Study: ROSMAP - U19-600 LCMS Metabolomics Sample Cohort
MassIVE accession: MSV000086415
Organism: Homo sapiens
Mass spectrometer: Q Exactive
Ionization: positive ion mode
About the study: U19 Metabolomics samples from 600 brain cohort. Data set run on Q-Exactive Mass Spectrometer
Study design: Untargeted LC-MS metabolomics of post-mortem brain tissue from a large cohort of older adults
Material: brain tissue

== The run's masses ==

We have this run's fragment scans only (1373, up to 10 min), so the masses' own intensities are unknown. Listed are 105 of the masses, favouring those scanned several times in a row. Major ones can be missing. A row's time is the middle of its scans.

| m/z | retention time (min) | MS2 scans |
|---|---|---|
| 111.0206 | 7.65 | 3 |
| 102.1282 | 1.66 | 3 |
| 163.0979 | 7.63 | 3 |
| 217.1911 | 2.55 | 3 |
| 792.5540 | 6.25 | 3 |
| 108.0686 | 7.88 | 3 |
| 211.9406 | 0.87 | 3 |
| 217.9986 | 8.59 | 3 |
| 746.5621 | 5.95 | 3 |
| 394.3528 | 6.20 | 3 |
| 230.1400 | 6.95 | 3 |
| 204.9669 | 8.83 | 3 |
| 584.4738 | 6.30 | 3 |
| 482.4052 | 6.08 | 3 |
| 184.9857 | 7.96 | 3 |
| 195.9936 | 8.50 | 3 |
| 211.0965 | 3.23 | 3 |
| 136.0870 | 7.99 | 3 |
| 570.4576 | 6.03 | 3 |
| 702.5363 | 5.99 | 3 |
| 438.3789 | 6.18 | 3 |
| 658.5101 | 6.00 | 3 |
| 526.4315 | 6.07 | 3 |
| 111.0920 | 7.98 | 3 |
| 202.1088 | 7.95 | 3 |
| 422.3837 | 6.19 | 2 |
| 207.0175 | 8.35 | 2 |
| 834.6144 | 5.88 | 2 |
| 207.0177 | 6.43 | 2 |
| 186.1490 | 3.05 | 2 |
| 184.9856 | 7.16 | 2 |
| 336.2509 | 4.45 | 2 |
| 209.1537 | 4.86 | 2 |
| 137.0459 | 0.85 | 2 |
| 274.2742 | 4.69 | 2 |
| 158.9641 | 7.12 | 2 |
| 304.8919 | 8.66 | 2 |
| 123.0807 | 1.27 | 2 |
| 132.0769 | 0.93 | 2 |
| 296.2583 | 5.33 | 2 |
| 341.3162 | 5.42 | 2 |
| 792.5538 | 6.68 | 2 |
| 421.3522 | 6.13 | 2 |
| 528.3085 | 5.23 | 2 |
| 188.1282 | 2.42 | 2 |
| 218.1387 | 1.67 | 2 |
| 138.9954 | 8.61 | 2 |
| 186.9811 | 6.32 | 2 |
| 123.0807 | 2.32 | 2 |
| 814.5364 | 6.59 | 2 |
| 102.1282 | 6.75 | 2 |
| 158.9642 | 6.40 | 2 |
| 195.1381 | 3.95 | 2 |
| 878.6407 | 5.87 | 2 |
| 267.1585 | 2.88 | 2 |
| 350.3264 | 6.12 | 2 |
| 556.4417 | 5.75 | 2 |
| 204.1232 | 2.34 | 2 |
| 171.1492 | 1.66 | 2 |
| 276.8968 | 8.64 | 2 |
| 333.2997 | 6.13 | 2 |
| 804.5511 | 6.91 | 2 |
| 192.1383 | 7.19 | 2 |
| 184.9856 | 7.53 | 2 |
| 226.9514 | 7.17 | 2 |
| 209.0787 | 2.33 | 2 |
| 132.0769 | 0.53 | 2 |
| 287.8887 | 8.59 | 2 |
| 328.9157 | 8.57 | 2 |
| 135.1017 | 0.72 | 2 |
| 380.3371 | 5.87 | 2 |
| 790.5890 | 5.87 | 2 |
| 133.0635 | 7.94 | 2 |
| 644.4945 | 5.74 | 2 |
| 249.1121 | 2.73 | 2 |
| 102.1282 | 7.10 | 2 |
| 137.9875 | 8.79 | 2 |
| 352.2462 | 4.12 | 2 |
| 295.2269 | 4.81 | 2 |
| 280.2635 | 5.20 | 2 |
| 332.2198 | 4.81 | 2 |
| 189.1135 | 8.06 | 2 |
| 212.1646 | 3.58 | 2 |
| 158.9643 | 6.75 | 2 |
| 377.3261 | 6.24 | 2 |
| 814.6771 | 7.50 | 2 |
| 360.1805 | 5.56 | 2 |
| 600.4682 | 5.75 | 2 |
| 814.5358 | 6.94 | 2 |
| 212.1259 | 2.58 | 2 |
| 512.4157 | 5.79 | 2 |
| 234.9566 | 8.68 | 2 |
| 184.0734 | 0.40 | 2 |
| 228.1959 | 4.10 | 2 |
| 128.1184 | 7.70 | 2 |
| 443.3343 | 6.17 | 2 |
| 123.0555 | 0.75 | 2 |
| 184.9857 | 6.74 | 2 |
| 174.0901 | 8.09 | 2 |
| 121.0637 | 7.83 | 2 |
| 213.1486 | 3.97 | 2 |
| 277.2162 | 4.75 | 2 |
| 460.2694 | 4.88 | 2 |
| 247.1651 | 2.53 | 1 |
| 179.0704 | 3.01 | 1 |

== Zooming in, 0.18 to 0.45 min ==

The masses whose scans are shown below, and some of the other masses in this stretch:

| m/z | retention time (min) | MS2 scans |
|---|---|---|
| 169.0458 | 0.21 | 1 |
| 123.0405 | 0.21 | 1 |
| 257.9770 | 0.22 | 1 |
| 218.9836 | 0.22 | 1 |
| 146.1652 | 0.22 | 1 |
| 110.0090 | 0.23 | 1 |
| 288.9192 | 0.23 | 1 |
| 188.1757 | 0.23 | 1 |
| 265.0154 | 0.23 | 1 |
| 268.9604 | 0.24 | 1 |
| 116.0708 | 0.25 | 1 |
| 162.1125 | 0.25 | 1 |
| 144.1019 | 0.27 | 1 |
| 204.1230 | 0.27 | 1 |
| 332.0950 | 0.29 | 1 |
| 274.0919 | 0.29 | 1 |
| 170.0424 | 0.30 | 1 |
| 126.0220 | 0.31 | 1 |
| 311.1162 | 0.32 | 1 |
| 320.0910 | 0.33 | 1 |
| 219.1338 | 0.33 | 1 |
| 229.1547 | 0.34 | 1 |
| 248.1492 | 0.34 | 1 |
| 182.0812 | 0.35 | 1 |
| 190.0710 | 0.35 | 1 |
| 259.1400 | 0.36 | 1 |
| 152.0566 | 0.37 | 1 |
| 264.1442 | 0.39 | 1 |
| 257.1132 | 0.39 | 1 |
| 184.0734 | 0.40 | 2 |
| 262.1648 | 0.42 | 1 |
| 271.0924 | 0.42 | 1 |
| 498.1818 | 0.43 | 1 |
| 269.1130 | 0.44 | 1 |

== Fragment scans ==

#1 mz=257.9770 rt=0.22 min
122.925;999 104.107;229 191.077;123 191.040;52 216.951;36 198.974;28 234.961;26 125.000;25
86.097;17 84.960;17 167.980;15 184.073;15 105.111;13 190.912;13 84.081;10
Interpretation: Reads as inorganic or metal-containing ion. This scan alone may not settle the call.

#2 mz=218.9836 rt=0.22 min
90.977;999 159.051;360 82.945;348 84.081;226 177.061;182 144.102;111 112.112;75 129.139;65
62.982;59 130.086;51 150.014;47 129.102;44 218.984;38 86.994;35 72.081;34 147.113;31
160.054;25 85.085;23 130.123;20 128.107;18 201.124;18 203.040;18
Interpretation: No formula scored well. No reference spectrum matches.

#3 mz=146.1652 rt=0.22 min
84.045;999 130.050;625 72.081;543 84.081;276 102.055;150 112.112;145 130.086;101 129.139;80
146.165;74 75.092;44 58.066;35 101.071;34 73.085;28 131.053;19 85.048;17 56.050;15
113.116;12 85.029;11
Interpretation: Fragment formulas: 129.139 C7H17N2+, 75.092 C3H11N2+, 72.081 C4H10N+. Ion formula C7H20N3+; adduct and structure open. Much of the strong signal is not assigned to this ion.

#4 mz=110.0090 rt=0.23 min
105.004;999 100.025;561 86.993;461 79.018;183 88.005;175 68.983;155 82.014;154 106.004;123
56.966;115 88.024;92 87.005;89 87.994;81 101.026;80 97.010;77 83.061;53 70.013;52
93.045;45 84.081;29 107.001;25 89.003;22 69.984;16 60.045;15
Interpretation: Reads as magnesium adduct ion (MgC3H4NO2+).

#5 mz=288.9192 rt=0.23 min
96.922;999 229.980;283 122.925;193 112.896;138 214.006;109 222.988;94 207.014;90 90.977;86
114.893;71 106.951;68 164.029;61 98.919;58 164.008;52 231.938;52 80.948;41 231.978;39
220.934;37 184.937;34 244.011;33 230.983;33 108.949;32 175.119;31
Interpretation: Reads as inorganic or metal-containing ion.

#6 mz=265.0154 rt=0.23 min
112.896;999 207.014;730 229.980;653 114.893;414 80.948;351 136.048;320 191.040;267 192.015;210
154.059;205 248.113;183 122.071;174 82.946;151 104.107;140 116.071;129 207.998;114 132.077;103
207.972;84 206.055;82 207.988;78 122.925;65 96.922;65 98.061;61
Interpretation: Neutral losses: H2O + NH3 to 229.980. No formula scored well. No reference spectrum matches.

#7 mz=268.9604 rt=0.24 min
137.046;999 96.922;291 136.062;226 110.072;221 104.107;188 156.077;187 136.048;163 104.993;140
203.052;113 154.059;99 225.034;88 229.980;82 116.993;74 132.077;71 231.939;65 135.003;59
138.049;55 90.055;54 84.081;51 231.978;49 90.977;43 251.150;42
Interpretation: No formula scored well. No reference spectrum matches.

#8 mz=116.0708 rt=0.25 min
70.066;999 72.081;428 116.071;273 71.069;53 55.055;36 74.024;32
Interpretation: Neutral losses: CO2 to 72.081, CH2O2 to 70.066. Peaks explained: 72.081 C4H10N+, 70.066 C4H8N+. Tentatively Proline, O=C(O)C1CCCN1 (C5H9NO2, [M+H]+). Likely class: Carboxylic acids and derivatives.
Possible structures for C5H9NO2 [M+H]+ (probability):
- 66% Proline, O=C(O)C1CCCN1
- 4% 2-imino-3-methylbutanoic acid, CC(C)C(=N)C(=O)O
- 3% 2-(prop-1-enylamino)acetic acid, CC=CNCC(=O)O
- 27% something else

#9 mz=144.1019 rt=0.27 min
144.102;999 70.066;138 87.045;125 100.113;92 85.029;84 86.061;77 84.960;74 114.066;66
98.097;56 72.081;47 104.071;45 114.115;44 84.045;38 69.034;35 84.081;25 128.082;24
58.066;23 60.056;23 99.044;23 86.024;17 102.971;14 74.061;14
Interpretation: Neutral losses: CO2 to 100.113, CH2O2 to 98.097, C3H9N to 85.029, C2H4O2 to 84.081. Peaks explained: 100.113 C6H14N+, 98.097 C6H12N+, 87.045 C4H7O2+, 86.061 C4H8NO+, 85.029 C4H5O2+, 70.066 C4H8N+. Ion formula probably C7H14NO2+.

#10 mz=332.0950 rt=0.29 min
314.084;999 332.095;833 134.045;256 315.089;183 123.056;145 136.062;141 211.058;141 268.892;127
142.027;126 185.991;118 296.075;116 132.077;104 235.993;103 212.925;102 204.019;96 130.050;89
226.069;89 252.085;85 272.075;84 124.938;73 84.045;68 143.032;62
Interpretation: Neutral losses: H2O to 314.084, 2 H2O to 296.075. Fragment formulas: 226.069 C8H13NNaO5+, 211.058 C8H12NaO5+, 134.045 C4H8NO4+, 130.050 C5H8NO3+. Ion formula C11H19NNaO9+; adduct and structure open.

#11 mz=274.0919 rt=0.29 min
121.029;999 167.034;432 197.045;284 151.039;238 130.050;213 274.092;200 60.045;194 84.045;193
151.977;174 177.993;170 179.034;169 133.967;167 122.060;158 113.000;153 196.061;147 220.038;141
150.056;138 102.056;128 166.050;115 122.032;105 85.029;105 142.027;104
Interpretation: Fragments: 197.045 C9H9O5+, 167.034 C8H7O4+, 121.029 C7H5O2+. Likely N-acetylneuraminate, CC(=O)NC1C(O)CC(O)(C(=O)O)OC1C(O)C(O)CO or a close isomer (C11H19NO9, [M+H-2H2O]+).

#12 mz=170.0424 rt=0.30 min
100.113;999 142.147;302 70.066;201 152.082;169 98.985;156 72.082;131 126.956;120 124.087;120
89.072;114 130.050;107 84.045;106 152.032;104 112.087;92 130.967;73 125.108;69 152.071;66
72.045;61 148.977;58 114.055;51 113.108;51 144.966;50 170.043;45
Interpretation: Neutral losses: H2O to 152.032. Fragment formulas: 152.032 C5H7NNaO3+, 130.050 C5H8NO3+, 84.045 C4H6NO+, 72.045 C3H6NO+. Ion C5H9NNaO4+, likely [M+Na]+ of C5H9NO4; structure open. Much of the strong signal is not assigned to this ion.

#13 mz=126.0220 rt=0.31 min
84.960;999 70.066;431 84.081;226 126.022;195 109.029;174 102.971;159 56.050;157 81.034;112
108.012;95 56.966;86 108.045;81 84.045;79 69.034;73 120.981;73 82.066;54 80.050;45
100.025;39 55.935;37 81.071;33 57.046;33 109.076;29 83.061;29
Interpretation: Ion formula C2H8NO3S+; adduct and structure open. Much of the strong signal is not assigned to this ion.

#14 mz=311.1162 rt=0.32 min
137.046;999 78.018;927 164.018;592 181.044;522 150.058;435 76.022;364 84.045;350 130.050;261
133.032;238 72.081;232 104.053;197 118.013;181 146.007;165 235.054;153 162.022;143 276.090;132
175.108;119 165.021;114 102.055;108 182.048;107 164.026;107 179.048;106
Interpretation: By mass alone: 137.046 C5H5N4O+, 130.050 C5H8NO3+, 102.055 C4H8NO2+, 84.045 C4H6NO+, 72.081 C4H10N+. Often a marker: 84.045 (glutamate or glutamine fragment); isomers are possible. No formula scored well. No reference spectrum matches.

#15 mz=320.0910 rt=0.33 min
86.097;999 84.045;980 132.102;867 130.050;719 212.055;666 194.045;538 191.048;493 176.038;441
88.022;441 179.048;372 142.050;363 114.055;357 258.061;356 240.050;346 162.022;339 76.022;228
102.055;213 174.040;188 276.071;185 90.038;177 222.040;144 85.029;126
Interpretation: Neutral losses: C5H7NO3 to 191.048. Assigned ions: 212.055 C9H10NO5+, 194.045 C9H8NO4+, 132.102 C6H14NO2+, 130.050 C5H8NO3+, 86.097 C5H12N+, 84.045 C4H6NO+. Ion formula probably C11H18N3O6S+.
Possible structures for C11H17N3O6S [M+H]+ (probability):
- 15% NC(CSCN1C(=O)CCC1C(=O)O)C(=O)NCC(=O)O
- 85% something else

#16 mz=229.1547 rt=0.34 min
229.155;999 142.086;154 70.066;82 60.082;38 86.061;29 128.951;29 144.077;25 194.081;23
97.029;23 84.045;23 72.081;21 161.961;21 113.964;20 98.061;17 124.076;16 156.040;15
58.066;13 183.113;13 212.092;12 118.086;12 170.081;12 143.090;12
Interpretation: Fragment formulas: 142.086 C7H12NO2+, 70.066 C4H8N+, 60.082 C3H10N+. [M]+ of C11H21N2O3, probably Tmap, CC(C(=O)N1CCCC1C(=O)[O-])[N+](C)(C)C.
Possible structures for C11H20N2O3 [M]+ (probability):
- 76% Tmap, CC(C(=O)N1CCCC1C(=O)[O-])[N+](C)(C)C
- 24% something else

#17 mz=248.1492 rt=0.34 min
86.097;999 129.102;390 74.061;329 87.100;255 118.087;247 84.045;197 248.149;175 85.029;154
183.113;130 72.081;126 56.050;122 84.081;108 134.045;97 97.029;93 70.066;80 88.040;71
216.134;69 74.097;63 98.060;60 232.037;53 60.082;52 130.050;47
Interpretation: Neutral losses: C6H10O5 to 86.097. Assigned product ions: 86.097 C5H12N+, 74.061 C3H8NO+. Ion formula probably C11H22NO5+.

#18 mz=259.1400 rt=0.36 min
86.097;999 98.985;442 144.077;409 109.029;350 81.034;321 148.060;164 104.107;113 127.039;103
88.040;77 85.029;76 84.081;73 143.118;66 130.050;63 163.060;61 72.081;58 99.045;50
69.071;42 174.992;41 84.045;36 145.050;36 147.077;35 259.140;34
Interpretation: Ion formula probably C10H19N4O4+. The call may need more than this one scan.

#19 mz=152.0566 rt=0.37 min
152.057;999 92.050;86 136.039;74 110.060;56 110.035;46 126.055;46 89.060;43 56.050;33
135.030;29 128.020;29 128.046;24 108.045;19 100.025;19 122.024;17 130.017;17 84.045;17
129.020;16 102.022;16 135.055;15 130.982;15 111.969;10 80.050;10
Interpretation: Neutral losses: NH3 to 135.030. Ion formula C5H6N5O+; adduct and structure open. This scan alone may not settle the call.

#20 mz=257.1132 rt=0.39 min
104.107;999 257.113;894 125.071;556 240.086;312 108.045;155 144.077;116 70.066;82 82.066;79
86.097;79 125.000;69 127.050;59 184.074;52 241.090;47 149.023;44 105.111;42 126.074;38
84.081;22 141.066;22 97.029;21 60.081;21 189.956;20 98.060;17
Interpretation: Neutral losses: NH3 to 240.086, C5H8O4 to 125.071. Tentatively 1-(beta-Ribofuranosyl)-1,4-dihydronicotinamide, NC(=O)C1=CN(C2OC(CO)C(O)C2O)C=CC1 (C11H16N2O5, [M+H]+).
Possible structures for C11H16N2O5 [M+H]+ (probability):
- 61% 1-(beta-Ribofuranosyl)-1,4-dihydronicotinamide, NC(=O)C1=CN(C2OC(CO)C(O)C2O)C=CC1
- 39% something else

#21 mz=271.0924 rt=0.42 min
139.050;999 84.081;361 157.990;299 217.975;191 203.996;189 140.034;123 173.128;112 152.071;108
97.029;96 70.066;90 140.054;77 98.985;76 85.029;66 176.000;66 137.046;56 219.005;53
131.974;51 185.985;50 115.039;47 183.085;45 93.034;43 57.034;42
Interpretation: Neutral losses: C5H8O4 to 139.050. Peaks explained: 139.050 C6H7N2O2+, 84.081 C5H10N+. Ion C11H15N2O6+, likely [M+H]+ of C11H14N2O6; structure open.
Possible structures for C11H14N2O6 [M+H]+ (probability):
- 13% 1 Beta-ribofuranosylpyridin-4-one 3-carboxamide, NC(=O)c1cn(C2OC(CO)C(O)C2O)ccc1=O
- 87% something else

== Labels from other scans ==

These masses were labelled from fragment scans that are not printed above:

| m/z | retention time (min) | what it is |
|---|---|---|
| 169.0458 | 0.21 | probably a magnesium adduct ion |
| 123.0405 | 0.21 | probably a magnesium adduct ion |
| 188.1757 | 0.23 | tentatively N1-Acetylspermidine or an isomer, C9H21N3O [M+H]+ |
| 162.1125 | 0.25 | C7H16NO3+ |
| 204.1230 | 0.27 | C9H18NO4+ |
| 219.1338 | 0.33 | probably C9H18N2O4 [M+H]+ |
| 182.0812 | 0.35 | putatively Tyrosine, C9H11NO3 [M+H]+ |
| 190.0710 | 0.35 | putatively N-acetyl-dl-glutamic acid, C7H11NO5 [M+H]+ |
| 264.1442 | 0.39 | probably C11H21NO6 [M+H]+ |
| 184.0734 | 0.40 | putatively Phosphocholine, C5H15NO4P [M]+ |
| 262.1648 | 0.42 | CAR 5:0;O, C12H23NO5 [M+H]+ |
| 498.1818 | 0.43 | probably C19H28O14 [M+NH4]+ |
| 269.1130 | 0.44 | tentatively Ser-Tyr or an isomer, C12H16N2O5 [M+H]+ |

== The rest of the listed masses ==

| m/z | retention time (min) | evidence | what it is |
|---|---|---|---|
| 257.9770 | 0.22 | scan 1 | probably an inorganic or metal-containing ion |
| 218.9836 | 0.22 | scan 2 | unknown |
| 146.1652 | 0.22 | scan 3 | probably C7H20N3+ (the spectrum may be mixed) |
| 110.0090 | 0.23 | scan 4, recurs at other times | probably a magnesium adduct ion (perhaps background, or a peak's tail) |
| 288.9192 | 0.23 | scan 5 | probably an inorganic or metal-containing ion |
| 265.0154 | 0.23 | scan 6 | unknown |
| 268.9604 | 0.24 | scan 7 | unknown |
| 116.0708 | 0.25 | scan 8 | tentatively Proline, C5H9NO2 [M+H]+ |
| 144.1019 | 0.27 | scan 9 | tentatively C7H14NO2+ |
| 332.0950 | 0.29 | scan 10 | probably C11H19NNaO9+ |
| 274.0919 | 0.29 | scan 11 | likely N-acetylneuraminate or an isomer, C11H19NO9 [M+H-2H2O]+ |
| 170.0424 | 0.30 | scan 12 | probably C5H9NO4 [M+Na]+ (the spectrum may be mixed) |
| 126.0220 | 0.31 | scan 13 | probably C2H8NO3S+ (the spectrum may be mixed) |
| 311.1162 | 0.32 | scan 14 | unknown |
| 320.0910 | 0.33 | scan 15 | tentatively C11H18N3O6S+ |
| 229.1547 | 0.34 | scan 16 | likely Tmap, C11H21N2O3 [M]+ |
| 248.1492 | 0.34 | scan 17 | tentatively C11H22NO5+ |
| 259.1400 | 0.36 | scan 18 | tentatively C10H19N4O4+ |
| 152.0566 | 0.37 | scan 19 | probably C5H6N5O+ |
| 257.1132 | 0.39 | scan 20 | tentatively 1-(beta-Ribofuranosyl)-1,4-dihydronicotinamide, C11H16N2O5 [M+H]+ |
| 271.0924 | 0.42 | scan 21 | probably C11H14N2O6 [M+H]+ |